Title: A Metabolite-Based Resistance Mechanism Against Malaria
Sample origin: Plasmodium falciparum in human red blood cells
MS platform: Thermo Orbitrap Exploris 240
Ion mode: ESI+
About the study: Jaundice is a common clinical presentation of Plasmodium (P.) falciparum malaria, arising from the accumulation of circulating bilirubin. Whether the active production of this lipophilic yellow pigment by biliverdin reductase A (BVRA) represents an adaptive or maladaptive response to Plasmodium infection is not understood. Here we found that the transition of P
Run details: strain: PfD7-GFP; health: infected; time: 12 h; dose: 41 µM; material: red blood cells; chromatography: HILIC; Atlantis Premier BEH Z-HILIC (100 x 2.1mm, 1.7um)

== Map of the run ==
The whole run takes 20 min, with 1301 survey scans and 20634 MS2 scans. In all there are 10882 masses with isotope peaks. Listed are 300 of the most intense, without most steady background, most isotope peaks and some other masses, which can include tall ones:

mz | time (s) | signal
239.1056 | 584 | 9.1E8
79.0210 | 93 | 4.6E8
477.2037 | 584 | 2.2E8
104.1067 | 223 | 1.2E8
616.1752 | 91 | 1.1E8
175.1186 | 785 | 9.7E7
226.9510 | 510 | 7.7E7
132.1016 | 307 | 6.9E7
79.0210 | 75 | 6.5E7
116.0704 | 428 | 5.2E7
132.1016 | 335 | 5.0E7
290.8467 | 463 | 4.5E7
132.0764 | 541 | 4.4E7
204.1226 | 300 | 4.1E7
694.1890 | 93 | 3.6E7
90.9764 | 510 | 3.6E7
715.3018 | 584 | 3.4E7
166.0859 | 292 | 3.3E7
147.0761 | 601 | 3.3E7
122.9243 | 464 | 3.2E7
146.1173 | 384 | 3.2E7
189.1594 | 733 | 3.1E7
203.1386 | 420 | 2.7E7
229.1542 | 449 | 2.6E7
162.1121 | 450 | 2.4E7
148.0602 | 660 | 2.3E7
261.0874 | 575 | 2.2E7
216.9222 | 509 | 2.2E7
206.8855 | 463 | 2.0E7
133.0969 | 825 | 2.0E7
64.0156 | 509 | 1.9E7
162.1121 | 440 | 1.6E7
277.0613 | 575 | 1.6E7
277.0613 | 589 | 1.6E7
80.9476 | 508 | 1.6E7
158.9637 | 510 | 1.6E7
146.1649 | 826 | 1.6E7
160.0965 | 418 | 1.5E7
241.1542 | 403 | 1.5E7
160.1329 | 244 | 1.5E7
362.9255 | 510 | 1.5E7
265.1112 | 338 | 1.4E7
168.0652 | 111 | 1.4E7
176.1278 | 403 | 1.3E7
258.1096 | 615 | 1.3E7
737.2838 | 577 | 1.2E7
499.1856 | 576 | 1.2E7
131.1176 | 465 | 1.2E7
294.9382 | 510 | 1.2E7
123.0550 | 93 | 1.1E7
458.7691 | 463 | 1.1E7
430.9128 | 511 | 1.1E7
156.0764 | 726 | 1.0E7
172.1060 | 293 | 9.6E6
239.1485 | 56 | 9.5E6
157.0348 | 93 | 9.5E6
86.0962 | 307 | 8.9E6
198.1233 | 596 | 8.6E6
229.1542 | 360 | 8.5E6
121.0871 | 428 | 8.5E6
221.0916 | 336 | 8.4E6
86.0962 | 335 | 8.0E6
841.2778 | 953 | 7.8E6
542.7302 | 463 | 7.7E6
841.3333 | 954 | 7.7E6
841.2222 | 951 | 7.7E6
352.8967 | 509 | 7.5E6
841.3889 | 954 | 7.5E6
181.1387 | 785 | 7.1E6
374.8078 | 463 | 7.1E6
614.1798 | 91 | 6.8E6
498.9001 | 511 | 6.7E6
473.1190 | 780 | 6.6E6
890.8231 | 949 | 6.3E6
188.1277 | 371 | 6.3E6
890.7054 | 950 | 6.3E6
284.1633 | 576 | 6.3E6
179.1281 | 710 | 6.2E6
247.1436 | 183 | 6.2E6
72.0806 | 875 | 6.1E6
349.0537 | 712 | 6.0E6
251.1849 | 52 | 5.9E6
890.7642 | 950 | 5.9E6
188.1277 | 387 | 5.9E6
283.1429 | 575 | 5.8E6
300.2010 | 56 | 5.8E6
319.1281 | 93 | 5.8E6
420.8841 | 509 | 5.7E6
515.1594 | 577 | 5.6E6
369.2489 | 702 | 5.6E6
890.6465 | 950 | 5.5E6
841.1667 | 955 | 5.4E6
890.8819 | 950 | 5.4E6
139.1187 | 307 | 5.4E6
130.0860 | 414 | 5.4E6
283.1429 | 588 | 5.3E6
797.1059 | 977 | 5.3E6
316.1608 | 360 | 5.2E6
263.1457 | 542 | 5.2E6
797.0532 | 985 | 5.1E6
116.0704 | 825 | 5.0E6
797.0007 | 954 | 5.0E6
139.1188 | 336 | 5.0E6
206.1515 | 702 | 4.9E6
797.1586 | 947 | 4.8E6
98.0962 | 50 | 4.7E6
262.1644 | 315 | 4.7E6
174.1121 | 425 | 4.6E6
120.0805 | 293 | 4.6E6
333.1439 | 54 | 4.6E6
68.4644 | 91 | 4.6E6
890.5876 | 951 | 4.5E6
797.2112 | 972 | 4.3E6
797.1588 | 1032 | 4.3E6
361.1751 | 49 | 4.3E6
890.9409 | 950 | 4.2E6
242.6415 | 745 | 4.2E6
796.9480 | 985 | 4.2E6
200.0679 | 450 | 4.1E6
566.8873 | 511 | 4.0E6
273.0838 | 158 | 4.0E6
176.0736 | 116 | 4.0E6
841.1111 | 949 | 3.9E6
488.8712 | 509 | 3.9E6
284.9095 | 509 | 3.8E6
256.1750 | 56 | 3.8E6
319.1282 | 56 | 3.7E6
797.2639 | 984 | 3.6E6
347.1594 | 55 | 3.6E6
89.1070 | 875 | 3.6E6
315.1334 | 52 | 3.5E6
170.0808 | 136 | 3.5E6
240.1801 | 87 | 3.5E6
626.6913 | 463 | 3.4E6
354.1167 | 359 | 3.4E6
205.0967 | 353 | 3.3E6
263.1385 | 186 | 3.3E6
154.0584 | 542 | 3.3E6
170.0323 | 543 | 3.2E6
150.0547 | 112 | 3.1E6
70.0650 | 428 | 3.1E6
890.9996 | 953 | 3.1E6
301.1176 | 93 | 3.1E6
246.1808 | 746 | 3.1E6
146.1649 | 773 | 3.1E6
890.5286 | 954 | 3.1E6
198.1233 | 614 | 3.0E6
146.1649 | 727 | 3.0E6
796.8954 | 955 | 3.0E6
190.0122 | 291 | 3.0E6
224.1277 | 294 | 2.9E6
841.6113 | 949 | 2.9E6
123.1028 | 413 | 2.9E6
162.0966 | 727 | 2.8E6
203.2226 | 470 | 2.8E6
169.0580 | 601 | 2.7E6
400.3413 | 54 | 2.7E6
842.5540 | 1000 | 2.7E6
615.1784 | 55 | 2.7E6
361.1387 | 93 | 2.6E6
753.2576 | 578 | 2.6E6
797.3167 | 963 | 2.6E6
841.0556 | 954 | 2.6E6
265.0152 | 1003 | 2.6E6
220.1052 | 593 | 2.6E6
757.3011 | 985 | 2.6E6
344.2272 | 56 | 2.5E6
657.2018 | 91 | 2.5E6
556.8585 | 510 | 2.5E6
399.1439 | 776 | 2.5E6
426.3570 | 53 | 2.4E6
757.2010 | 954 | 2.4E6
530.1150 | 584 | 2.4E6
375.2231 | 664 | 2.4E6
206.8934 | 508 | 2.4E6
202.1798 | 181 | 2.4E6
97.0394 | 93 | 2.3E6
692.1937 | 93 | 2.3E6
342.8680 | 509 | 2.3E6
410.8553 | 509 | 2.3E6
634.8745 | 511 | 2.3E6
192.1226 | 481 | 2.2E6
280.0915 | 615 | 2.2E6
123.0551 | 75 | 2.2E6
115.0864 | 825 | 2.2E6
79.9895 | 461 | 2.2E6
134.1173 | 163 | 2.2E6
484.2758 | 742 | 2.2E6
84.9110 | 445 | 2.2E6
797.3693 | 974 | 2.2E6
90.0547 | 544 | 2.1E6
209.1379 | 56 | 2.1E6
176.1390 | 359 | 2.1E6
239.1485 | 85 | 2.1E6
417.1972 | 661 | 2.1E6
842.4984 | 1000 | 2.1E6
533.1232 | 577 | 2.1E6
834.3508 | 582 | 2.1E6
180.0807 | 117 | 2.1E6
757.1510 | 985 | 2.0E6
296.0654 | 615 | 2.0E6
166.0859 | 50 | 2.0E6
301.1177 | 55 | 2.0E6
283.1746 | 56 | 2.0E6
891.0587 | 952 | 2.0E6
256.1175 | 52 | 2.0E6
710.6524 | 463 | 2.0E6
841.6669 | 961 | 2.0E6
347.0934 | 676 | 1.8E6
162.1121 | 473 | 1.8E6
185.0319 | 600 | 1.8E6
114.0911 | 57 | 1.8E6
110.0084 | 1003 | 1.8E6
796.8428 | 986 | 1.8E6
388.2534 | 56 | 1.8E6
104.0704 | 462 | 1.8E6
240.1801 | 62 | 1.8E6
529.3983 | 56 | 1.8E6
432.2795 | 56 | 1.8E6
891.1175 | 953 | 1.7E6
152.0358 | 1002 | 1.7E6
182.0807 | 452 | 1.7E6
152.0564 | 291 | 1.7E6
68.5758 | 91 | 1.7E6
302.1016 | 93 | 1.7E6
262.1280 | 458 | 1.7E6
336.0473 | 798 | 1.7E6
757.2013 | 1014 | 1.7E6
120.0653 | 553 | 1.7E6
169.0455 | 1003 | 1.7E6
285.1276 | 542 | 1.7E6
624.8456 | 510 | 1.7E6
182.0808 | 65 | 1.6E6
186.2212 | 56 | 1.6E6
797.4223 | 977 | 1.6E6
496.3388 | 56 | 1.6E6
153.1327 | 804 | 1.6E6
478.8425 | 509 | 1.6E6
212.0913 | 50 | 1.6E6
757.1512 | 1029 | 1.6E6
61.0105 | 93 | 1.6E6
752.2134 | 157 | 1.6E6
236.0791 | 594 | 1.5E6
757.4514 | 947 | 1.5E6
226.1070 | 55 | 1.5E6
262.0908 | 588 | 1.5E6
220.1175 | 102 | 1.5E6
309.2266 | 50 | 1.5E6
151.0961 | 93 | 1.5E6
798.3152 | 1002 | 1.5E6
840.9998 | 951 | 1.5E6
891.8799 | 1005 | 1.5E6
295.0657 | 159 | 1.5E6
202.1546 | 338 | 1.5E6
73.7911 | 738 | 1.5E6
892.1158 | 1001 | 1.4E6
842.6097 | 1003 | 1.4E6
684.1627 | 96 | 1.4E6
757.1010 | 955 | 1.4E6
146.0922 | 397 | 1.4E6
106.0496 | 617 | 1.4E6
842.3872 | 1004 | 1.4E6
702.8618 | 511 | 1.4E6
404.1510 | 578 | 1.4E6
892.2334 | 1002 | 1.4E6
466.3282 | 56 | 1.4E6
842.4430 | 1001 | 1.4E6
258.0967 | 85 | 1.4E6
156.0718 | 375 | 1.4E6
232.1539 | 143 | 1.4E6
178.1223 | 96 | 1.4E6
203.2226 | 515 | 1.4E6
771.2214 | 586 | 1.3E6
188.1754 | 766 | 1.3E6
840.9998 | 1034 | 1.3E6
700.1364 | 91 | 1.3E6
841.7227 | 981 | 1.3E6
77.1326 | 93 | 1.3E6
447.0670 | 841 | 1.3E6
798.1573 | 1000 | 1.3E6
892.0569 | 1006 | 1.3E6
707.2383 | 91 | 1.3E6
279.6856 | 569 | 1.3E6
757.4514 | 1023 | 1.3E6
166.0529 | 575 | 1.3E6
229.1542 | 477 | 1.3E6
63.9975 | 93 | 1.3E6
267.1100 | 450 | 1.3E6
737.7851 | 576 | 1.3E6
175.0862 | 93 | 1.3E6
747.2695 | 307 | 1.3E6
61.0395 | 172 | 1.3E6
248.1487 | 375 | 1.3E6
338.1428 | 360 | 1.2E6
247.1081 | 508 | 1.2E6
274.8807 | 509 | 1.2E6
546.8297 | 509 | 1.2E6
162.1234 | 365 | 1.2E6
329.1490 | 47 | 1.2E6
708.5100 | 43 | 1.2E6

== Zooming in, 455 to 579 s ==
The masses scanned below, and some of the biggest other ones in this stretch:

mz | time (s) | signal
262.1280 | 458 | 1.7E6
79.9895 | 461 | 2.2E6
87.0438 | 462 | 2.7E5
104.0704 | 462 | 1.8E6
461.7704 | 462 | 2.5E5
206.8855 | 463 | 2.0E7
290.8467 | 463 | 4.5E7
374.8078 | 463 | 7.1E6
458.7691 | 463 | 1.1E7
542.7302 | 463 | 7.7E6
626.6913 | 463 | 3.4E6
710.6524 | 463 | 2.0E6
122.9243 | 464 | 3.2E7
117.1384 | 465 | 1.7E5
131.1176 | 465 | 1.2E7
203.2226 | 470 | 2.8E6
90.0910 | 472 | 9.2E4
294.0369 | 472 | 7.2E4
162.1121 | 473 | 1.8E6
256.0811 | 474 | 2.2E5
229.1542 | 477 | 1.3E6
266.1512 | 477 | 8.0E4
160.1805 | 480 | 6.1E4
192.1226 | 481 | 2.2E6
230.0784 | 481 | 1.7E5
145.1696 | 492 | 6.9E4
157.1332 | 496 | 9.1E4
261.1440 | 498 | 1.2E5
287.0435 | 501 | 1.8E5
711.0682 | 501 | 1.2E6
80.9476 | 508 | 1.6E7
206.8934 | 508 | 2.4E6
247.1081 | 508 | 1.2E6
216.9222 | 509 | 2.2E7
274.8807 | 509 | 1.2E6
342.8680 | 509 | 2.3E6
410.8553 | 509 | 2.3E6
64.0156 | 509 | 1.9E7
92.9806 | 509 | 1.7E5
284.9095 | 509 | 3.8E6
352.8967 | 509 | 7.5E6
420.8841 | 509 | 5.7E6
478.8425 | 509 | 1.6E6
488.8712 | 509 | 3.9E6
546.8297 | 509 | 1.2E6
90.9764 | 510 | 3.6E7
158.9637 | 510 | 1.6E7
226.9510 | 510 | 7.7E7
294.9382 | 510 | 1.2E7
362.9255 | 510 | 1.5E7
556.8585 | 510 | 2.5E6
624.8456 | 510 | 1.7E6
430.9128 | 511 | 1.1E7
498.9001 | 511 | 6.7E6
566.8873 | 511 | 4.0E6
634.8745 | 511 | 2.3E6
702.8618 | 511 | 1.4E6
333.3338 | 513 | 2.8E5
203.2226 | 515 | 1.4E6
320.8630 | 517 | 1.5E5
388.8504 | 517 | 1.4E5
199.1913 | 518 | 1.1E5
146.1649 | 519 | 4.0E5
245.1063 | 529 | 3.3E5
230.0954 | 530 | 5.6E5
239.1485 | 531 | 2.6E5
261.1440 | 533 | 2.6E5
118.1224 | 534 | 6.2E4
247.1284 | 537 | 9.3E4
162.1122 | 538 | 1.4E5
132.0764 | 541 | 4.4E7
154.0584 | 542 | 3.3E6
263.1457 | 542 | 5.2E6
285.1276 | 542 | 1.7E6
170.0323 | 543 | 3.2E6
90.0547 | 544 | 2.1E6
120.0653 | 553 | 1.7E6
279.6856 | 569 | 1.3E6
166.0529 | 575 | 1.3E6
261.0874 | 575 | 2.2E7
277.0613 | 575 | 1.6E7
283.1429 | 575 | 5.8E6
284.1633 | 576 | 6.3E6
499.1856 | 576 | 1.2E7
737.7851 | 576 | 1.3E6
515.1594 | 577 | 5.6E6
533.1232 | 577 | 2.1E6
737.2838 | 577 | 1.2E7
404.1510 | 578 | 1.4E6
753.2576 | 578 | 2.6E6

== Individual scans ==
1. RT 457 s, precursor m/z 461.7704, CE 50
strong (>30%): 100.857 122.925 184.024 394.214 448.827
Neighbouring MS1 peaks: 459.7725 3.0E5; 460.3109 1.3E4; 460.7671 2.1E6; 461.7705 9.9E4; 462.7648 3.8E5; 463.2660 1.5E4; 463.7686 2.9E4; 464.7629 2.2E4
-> Likely inorganic or metal-containing ion.

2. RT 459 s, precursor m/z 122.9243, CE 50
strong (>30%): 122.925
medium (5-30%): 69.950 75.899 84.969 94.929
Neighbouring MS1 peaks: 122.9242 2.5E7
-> Likely inorganic or metal-containing ion.

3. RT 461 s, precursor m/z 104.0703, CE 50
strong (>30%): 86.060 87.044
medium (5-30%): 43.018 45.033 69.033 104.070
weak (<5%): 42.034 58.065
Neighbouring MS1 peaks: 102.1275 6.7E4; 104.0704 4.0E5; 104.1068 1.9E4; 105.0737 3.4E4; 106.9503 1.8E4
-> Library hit: gamma-Aminobutyric acid; C4H9NO2; [M+H]+; NCCCC(=O)O. Compound class: Organic acids and derivatives > Carboxylic acids and derivatives.
Annotated peaks:
- 104.070 = C4H10NO2+ (precursor)
- 87.044 = C4H7O2+ (NH3 lost)
- 86.060 = C4H8NO+ (H2O lost)
- 69.033 = C4H5O+ (H2O + NH3 lost)
- 58.065 = C3H8N+ (CH2O2 lost)
- 45.033 = C2H5O+ (C2H5NO lost)
- 43.018 = C2H3O+ (C2H7NO lost)

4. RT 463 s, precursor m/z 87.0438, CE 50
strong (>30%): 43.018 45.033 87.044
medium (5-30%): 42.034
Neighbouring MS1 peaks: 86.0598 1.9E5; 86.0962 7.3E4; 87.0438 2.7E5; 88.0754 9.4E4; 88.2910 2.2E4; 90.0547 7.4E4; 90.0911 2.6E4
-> Comes out with scan 3, and together they fit one molecule, C4H9NO2, as [M+H]+ there and [M+H-NH3]+ here. The ion is then C4H7O2+.
Annotated peaks:
- 87.044 = C4H7O2+ (precursor)
- 45.033 = C2H5O+ (C2H2O lost)
- 43.018 = C2H3O+ (C2H4O lost)

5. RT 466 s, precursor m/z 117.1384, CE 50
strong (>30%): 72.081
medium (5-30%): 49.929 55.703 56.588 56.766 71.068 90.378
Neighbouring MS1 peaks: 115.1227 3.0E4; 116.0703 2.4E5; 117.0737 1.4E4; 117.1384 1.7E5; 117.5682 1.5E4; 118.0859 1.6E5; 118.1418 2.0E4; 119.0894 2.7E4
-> C6H17N2+; most likely C6H16N2 as [M+H]+. No structure assigned. Class: Organonitrogen compounds.
Structure candidates for C6H16N2 [M+H]+, most likely first:
- Tetramethylethylenediamine, CN(C)CCN(C)C (40%)
- N,N'-Diethylethylenediamine, CCNCCNCC (21%)
- other (39%)
Annotated peaks:
- 72.081 = C4H10N+ (C2H7N lost)

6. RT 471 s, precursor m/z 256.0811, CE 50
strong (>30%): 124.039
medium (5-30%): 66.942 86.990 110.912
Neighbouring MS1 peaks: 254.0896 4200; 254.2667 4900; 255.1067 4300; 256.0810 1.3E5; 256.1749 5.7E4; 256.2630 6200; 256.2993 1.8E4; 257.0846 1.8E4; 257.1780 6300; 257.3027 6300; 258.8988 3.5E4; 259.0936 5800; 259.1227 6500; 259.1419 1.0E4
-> [M+H]+ of C11H13NO6; best candidate, uncertain: ribosylnicotinic acid, O=C([O-])c1ccc[n+](C2OC(CO)C(O)C2O)c1.
Structure candidates for C11H13NO6 [M+H]+, most likely first:
- ribosylnicotinic acid, O=C([O-])c1ccc[n+](C2OC(CO)C(O)C2O)c1 (65%)
- O=C([O-])c1ccc[n+](C2OCC(O)C(O)C2O)c1 (8%)
- O=C(OC1OC(CO)C(O)C1O)c1cccnc1 (5%)
- other (22%)
Annotated peaks:
- 124.039 = C6H6NO2+

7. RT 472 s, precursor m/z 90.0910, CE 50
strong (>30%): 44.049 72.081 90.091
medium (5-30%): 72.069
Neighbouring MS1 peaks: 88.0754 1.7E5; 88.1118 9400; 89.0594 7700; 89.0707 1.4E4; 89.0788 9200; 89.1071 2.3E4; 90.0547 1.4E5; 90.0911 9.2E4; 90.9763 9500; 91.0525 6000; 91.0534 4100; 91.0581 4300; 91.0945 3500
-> C4H12NO+; most likely C4H11NO as [M+H]+. No structure assigned. The spectrum may be mixed.
Structure candidates for C4H11NO [M+H]+, most likely first:
- Dimethylethanolamine, CN(C)CCO (41%)
- 2-(ethylamino)ethanol, CCNCCO (5%)
- other (54%)
Annotated peaks:
- 90.091 = C4H12NO+ (precursor)
- 72.081 = C4H10N+ (H2O lost)
- 44.049 = C2H6N+ (C2H6O lost)

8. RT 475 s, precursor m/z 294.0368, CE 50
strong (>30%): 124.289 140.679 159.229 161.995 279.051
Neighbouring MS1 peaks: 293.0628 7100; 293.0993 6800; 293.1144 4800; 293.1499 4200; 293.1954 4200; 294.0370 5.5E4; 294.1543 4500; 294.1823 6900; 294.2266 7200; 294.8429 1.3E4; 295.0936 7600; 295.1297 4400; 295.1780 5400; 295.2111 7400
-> Elutes with scan 6, and together they fit one molecule, C11H13NO6, as [M+H]+ there and [M+K]+ here. So this ion is probably C11H13KNO6+.

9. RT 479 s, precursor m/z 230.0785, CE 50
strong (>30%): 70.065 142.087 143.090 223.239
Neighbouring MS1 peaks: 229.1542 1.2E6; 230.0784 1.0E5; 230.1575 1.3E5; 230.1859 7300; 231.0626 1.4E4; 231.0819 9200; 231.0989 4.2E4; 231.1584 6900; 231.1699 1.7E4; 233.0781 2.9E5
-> The ion is C8H17KNO4+. Another ion of the same compound would help confirm this.
Annotated peaks:
- 142.087 = C7H12NO2+
- 70.065 = C4H8N+

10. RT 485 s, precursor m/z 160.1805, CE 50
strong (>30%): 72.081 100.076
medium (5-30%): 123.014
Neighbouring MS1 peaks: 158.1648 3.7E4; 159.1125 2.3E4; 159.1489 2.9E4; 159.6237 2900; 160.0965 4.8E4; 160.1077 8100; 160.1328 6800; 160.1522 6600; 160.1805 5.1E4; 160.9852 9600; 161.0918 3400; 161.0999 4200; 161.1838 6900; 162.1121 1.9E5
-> The ion is C8H22N3+.
Annotated peaks:
- 72.081 = C4H10N+ (C4H12N2 lost)

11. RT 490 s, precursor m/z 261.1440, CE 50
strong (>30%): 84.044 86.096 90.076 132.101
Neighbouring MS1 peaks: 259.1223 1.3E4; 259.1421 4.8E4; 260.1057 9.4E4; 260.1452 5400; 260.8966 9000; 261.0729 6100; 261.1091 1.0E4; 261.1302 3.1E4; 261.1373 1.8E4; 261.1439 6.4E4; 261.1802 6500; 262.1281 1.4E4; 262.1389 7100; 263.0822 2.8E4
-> C11H21N2O5+; most likely C11H20N2O5 as [M+H]+. No structure assigned. Class: Carboxylic acids and derivatives.
Structure candidates for C11H20N2O5 [M+H]+, most likely first:
- gamma-Glutamylleucine, CC(C)CC(NC(=O)CCC(N)C(=O)O)C(=O)O (19%)
- gamma-Glu-Ile, CCC(C)C(NC(=O)CCC(N)C(=O)O)C(=O)O (11%)
- Glu-Leu, CC(C)CC(NC(=O)C(N)CCC(=O)O)C(=O)O (9%)
- other (61%)
Annotated peaks:
- 132.101 = C6H14NO2+
- 86.096 = C5H12N+
- 84.044 = C4H6NO+

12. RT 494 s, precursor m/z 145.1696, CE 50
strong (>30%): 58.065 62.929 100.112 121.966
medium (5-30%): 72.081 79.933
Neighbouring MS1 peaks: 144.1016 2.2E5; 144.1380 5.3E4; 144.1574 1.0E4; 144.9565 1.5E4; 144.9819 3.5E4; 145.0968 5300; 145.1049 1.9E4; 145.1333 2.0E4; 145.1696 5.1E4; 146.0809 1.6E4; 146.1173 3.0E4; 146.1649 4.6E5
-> C8H21N2+; most likely C8H20N2 as [M+H]+. No structure assigned. Class: Organonitrogen compounds.
Structure candidates for C8H20N2 [M+H]+, most likely first:
- 1-N,1-N,3-N,3-N-tetramethylbutane-1,3-diamine, CC(CCN(C)C)N(C)C (12%)
- 1-N,3-N-diethylbutane-1,3-diamine, CCNCCC(C)NCC (3%)
- other (85%)
Annotated peaks:
- 100.112 = C6H14N+ (C2H7N lost)
- 72.081 = C4H10N+ (C4H11N lost)
- 58.065 = C3H8N+ (C5H13N lost)

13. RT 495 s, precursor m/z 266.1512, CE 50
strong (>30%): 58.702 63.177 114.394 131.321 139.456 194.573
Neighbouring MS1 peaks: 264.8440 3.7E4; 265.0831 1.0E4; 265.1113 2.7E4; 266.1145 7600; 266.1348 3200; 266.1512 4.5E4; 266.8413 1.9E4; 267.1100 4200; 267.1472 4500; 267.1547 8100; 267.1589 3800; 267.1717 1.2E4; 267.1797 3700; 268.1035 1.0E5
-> Best ion formula, uncertain: C13H25KNO2+. Another ion of the same compound would help confirm this. Some main peaks are unassigned, so the spectrum may be mixed.

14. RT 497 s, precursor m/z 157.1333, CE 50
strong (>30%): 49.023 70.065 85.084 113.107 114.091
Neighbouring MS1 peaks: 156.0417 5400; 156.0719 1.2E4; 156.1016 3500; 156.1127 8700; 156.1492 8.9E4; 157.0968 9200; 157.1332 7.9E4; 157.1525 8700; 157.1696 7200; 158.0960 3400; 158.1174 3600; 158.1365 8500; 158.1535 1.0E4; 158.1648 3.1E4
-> C8H17N2O+; most likely C8H16N2O as [M+H]+. No structure assigned.
Annotated peaks:
- 114.091 = C6H12NO+ (C2H5N lost)
- 113.107 = C6H13N2+ (C2H4O lost)
- 70.065 = C4H8N+ (C4H9NO lost)

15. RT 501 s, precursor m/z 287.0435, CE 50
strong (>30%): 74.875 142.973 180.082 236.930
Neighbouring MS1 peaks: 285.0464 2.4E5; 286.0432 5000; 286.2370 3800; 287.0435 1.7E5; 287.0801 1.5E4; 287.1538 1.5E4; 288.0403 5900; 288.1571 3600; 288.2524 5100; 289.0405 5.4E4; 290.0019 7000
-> Likely inorganic or metal-containing ion.

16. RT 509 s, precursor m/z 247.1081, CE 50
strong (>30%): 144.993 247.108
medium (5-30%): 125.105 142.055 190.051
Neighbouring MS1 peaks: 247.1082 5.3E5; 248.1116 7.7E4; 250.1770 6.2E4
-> C8H20N2NaO3S+; most likely C8H20N2O3S as [M+Na]+. No structure assigned. Class: Organic sulfonic acids and derivatives.
Structure candidates for C8H20N2O3S [M+Na]+, most likely first:
- 3-[3-aminopropyl(dimethyl)azaniumyl]propane-1-sulfonate, C[N+](C)(CCCN)CCCS(=O)(=O)[O-] (24%)
- other (76%)
Annotated peaks:
- 247.108 = C8H20N2NaO3S+ (precursor)
- 190.051 = C5H13NNaO3S+ (C3H7N lost)
- 144.993 = C3H6NaO3S+
- 125.105 = C5H14N2Na+

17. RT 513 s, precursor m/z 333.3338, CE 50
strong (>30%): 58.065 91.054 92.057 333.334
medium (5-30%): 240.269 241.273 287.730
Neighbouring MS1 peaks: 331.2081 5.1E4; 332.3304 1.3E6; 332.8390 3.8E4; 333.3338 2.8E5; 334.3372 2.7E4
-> Likely Benzyl-dimethyl-tetradecylammonium, CCCCCCCCCCCCCC[N+](C)(C)Cc1ccccc1 or a close isomer (C23H42N, [M]+). Class: Benzene and substituted derivatives. What was isolated is the M+1 isotope of that ion.

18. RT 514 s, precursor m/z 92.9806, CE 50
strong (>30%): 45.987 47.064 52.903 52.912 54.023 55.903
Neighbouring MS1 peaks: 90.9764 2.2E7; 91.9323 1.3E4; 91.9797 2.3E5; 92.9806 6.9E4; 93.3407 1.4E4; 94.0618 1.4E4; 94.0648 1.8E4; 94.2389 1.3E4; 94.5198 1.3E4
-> Likely inorganic or metal-containing ion.

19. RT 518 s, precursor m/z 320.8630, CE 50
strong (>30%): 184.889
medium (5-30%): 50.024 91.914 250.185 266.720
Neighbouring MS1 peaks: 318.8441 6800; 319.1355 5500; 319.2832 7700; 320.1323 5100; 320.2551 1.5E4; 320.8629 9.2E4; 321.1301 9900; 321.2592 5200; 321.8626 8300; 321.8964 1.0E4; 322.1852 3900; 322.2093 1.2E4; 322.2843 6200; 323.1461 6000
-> Likely inorganic or metal-containing ion.

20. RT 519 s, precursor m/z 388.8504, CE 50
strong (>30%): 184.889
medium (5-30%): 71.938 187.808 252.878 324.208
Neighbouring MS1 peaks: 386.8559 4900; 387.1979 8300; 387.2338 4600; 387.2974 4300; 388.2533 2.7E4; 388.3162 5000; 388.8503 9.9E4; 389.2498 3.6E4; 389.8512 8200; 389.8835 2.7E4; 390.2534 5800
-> Likely inorganic or metal-containing ion.

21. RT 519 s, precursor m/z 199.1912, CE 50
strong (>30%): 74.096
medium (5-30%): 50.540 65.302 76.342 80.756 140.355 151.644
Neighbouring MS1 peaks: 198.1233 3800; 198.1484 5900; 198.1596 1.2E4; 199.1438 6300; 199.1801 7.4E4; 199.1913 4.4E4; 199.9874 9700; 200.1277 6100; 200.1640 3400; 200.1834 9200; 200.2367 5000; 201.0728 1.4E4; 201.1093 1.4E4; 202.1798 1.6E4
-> The ion is C10H23N4+. Another ion of the same compound would help confirm this. Some main peaks are unassigned, so the spectrum may be mixed. The spectrum may be mixed.

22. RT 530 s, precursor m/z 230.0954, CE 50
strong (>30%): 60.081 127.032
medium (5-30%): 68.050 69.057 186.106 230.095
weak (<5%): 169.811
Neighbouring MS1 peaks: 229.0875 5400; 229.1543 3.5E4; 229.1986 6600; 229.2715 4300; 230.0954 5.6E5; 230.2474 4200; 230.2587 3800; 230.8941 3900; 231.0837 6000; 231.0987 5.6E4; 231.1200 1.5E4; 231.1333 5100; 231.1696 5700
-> [M]+, C9H16N3O2S, C[N+](C)(C)C(Cc1c[nH]c(=S)[nH]1)C(=O)O, Ergothioneine [level 2]. Class: Organic acids and derivatives / Carboxylic acids and derivatives.
Annotated peaks:
- 230.095 = C9H16N3O2S+ (precursor)
- 186.106 = C8H16N3S+ (CO2 lost)
- 127.032 = C5H7N2S+
- 68.050 = C4H6N+
- 60.081 = C3H10N+ protonated trimethylamine

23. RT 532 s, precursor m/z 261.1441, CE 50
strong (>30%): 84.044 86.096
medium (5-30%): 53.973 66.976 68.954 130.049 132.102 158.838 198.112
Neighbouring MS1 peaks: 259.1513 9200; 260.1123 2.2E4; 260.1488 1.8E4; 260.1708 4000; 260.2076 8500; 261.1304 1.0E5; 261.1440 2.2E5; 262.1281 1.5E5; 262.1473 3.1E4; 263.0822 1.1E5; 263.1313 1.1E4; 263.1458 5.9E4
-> Formula C11H20N2O5, ion [M+H]+. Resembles gamma-Glutamylleucine (CC(C)CC(NC(=O)CCC(N)C(=O)O)C(=O)O) but not peak for peak; possibly an isomer. (Organic acids and derivatives > Carboxylic acids and derivatives).
Annotated peaks:
- 198.112 = C10H16NO3+ (CH5NO2 lost)
- 132.102 = C6H14NO2+
- 130.049 = C5H8NO3+
- 86.096 = C5H12N+
- 84.044 = C4H6NO+

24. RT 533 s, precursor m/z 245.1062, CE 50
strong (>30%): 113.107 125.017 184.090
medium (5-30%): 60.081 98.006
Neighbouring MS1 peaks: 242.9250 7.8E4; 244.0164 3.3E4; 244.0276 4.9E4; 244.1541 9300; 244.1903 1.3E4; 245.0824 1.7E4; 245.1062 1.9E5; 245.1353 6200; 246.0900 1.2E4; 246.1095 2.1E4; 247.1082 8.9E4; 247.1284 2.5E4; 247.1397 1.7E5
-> The ion is C9H17N4O2S+. A better scan would help confirm this.
Annotated peaks:
- 184.090 = C8H14N3S+ (CH3NO2 lost)
- 125.017 = C5H5N2S+
- 113.107 = C6H13N2+
- 98.006 = C4H4NS+
- 60.081 = C3H10N+

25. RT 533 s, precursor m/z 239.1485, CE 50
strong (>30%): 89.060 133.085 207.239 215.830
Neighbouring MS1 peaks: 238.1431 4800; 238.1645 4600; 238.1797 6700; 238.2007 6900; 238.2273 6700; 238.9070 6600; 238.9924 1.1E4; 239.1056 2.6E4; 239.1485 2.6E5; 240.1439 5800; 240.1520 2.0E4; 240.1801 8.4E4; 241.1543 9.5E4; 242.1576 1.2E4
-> [M+H]+ of C10H22O6; best candidate, uncertain: pentaethylene glycol, OCCOCCOCCOCCOCCO.
Structure candidates for C10H22O6 [M+H]+, most likely first:
- pentaethylene glycol, OCCOCCOCCOCCOCCO (59%)
- other (41%)
Annotated peaks:
- 133.085 = C6H13O3+
- 89.060 = C4H9O2+

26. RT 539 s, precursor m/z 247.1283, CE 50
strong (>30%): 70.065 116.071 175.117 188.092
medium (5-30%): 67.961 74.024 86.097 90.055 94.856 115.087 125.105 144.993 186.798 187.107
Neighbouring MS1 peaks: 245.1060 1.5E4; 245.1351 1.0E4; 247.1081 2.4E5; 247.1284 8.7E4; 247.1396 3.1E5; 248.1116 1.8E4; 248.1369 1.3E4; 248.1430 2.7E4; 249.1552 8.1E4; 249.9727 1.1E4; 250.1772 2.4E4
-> Best ion formula, uncertain: C10H19N2O5+. The call may need more than this one scan. The spectrum may be mixed.
Annotated peaks:
- 188.092 = C8H14NO4+ (C2H5NO lost)
- 187.107 = C8H15N2O3+ (C2H4O2 lost)
- 116.071 = C5H10NO2+
- 115.087 = C5H11N2O+
- 90.055 = C3H8NO2+
- 86.097 = C5H12N+
- 74.024 = C2H4NO2+
- 70.065 = C4H8N+

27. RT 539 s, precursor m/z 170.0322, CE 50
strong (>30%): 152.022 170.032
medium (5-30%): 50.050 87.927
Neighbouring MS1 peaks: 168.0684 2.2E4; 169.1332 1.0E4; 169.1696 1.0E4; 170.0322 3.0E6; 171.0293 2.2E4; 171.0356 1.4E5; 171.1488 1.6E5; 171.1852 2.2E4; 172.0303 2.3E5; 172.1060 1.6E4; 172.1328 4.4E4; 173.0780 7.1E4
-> Likely Creatine, CN(CC(=O)O)C(=N)N (C4H9N3O2, [M+K]+). Class: Carboxylic acids and derivatives. Another ion of the same compound would help confirm this.
Annotated peaks:
- 170.032 = C4H9KN3O2+ (precursor)
- 152.022 = C4H7KN3O+ (H2O lost)

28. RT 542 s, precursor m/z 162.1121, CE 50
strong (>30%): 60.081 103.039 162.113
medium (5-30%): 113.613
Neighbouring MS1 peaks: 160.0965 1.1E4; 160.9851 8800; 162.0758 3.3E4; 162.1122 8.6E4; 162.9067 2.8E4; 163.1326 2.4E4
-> The ion is C7H16NO3+. A better scan would help confirm this.
Annotated peaks:
- 162.113 = C7H16NO3+ (precursor)
- 103.039 = C4H7O3+ (C3H9N lost)
- 60.081 = C3H10N+

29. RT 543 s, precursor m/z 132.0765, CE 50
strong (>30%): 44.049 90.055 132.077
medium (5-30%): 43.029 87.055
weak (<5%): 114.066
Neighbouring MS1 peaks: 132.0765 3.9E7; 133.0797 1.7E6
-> Elutes with scan 27, and together they fit one molecule, C4H9N3O2, as [M+K]+ there and [M+H]+ here. Creatine, C4H9N3O2, [M+H]+, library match (level 2). SMILES CN(CC(=O)O)C(=N)N. (Carboxylic acids and derivatives).
Annotated peaks:
- 132.077 = C4H10N3O2+ (precursor)
- 114.066 = C4H8N3O+ (H2O lost)
- 90.055 = C3H8NO2+ (CH2N2 lost)
- 87.055 = C3H7N2O+ (CH3NO lost)
- 44.049 = C2H6N+ (C2H4N2O2 lost)

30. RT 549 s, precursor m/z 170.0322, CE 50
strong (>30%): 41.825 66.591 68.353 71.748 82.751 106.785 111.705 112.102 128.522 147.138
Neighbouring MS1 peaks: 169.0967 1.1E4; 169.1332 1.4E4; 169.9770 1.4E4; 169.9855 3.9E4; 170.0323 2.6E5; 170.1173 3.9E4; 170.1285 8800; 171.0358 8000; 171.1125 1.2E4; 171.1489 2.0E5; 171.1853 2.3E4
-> The ion is C4H9KN3O2+. Another ion of the same compound would help confirm this. Some main peaks are unassigned, so the spectrum may be mixed.

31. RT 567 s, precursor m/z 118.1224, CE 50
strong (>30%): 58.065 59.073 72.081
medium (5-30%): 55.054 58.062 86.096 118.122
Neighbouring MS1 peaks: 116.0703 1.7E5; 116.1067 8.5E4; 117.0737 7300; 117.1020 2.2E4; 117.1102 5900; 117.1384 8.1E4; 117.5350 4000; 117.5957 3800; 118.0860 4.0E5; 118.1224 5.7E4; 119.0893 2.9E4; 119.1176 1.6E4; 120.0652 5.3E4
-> The ion is C6H16NO+. Class: Organonitrogen compounds. A better scan would help confirm this. The spectrum may be mixed.
Annotated peaks:
- 118.122 = C6H16NO+ (precursor)
- 86.096 = C5H12N+ (CH4O lost)
- 72.081 = C4H10N+ (C2H6O lost)
- 58.065 = C3H8N+ (C3H8O lost)
- 55.054 = C4H7+

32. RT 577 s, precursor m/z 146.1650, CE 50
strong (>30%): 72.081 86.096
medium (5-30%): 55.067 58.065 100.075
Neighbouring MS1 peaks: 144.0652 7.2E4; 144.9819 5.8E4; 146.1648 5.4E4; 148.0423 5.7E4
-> C7H20N3+; most likely C7H19N3 as [M+H]+. No structure assigned. Class: Organonitrogen compounds.
Annotated peaks:
- 86.096 = C5H12N+ (C2H8N2 lost)
- 72.081 = C4H10N+ (C3H10N2 lost)
- 58.065 = C3H8N+ (C4H12N2 lost)

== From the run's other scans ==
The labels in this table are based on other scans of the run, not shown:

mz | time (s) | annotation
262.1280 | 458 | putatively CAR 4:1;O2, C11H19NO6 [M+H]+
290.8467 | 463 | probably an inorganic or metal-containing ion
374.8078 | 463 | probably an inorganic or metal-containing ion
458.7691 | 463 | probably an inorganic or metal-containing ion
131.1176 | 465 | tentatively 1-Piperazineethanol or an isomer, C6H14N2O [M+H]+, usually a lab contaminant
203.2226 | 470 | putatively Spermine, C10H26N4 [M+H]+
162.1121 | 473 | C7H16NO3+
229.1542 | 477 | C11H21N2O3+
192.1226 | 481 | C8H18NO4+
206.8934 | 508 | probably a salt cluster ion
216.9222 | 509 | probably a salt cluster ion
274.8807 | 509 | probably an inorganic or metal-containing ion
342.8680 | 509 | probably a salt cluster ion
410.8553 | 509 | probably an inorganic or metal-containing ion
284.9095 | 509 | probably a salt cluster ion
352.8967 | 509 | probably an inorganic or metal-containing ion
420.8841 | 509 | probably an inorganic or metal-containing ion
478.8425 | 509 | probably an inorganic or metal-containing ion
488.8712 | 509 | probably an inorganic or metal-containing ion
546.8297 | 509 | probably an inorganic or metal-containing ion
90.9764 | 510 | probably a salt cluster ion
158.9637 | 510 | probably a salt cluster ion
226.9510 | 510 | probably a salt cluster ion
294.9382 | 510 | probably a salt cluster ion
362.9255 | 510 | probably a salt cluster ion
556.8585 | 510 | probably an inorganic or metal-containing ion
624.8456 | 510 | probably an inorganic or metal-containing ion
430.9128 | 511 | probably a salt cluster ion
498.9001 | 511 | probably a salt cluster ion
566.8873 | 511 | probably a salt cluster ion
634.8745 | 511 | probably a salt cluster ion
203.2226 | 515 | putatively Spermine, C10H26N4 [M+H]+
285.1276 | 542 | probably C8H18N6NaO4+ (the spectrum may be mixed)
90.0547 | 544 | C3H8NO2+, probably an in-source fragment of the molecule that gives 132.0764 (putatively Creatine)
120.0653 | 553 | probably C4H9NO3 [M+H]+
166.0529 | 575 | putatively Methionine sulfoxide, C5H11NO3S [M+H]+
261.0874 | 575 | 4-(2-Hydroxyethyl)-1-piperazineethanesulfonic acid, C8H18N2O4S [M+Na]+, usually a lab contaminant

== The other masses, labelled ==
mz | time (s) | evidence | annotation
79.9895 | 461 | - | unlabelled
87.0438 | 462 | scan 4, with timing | probably [M+H-NH3]+ of the molecule that gives 104.0704 (putatively gamma-Aminobutyric acid)
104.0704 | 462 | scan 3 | putatively gamma-Aminobutyric acid, C4H9NO2 [M+H]+
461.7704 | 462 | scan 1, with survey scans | probably an isotope peak of 458.7691
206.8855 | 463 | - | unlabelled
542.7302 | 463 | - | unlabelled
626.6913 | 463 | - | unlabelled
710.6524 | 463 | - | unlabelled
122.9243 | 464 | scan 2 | probably an inorganic or metal-containing ion
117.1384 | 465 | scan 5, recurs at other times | probably C6H16N2 [M+H]+ (perhaps background, or a peak's tail)
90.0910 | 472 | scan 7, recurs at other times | probably C4H11NO [M+H]+ (the spectrum may be mixed) (perhaps background, or a peak's tail)
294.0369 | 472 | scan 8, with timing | probably [M+K]+ of the molecule that gives 256.0811 (tentatively ribosylnicotinic acid)
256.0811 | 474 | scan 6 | tentatively ribosylnicotinic acid, C11H13NO6 [M+H]+
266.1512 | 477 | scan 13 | tentatively C13H25KNO2+ (the spectrum may be mixed)
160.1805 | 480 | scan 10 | C8H22N3+
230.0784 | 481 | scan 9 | probably C8H17KNO4+
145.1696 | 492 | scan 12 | probably C8H20N2 [M+H]+
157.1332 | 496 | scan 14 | probably C8H16N2O [M+H]+
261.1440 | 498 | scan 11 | probably C11H20N2O5 [M+H]+
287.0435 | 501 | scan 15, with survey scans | probably an isotope peak of 285.0464
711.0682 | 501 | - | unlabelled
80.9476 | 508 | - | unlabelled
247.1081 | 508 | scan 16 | probably C8H20N2O3S [M+Na]+
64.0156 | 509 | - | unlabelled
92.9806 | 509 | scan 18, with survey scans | probably an isotope peak of 90.9764
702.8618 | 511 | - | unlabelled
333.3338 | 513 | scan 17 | perhaps an isotope peak of C23H42N+
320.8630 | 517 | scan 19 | probably an inorganic or metal-containing ion
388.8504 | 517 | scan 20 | probably an inorganic or metal-containing ion
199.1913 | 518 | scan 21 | probably C10H23N4+ (the spectrum may be mixed)
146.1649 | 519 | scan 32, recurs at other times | probably C7H19N3 [M+H]+ (perhaps background, or a peak's tail)
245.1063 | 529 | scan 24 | probably C9H17N4O2S+
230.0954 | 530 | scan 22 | putatively Ergothioneine, C9H16N3O2S [M]+
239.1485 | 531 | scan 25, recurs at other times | tentatively pentaethylene glycol, C10H22O6 [M+H]+, usually a lab contaminant (perhaps background, or a peak's tail)
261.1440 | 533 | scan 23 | tentatively gamma-Glutamylleucine or an isomer, C11H20N2O5 [M+H]+
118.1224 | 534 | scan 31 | probably C6H16NO+ (the spectrum may be mixed)
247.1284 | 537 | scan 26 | tentatively C10H19N2O5+ (the spectrum may be mixed)
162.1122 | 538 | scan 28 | probably C7H16NO3+
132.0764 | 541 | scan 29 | putatively Creatine, C4H9N3O2 [M+H]+
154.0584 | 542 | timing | probably [M+Na]+ of the molecule that gives 132.0764 (putatively Creatine)
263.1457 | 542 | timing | probably [2M+H]+ of the molecule that gives 132.0764 (putatively Creatine)
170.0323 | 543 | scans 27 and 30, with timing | probably [M+K]+ of the molecule that gives 132.0764 (putatively Creatine)
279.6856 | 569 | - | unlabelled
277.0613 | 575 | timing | probably [M+K]+ of the molecule that gives 261.0874 (C8H18N2O4S), usually a lab contaminant
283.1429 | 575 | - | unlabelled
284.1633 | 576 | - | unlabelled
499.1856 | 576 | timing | probably [2M+Na]+ of the molecule that gives 261.0874 (C8H18N2O4S), usually a lab contaminant
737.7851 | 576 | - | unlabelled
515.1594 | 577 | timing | probably [2M+K]+ of the molecule that gives 261.0874 (C8H18N2O4S), usually a lab contaminant
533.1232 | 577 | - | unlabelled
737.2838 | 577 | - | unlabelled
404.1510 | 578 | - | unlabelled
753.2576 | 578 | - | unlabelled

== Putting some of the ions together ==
- At 462 s, 2 masses probably come from one molecule, putatively gamma-Aminobutyric acid (C4H9NO2): 104.0704 [M+H]+ and 87.0438 [M+H-NH3]+.
- At 474 s, 2 masses probably come from one molecule, tentatively ribosylnicotinic acid (C11H13NO6): 256.0811 [M+H]+ and 294.0369 [M+K]+.
- At 541 s, 5 masses probably come from one molecule, putatively Creatine (C4H9N3O2): 132.0764 [M+H]+, 154.0584 [M+Na]+, 170.0323 [M+K]+, 263.1457 [2M+H]+ and 90.0547 fragment.
- At 575 s, 4 masses probably come from one molecule, 4-(2-Hydroxyethyl)-1-piperazineethanesulfonic acid (C8H18N2O4S), usually a lab contaminant: 261.0874 [M+Na]+, 277.0613 [M+K]+, 499.1856 [2M+Na]+ and 515.1594 [2M+K]+.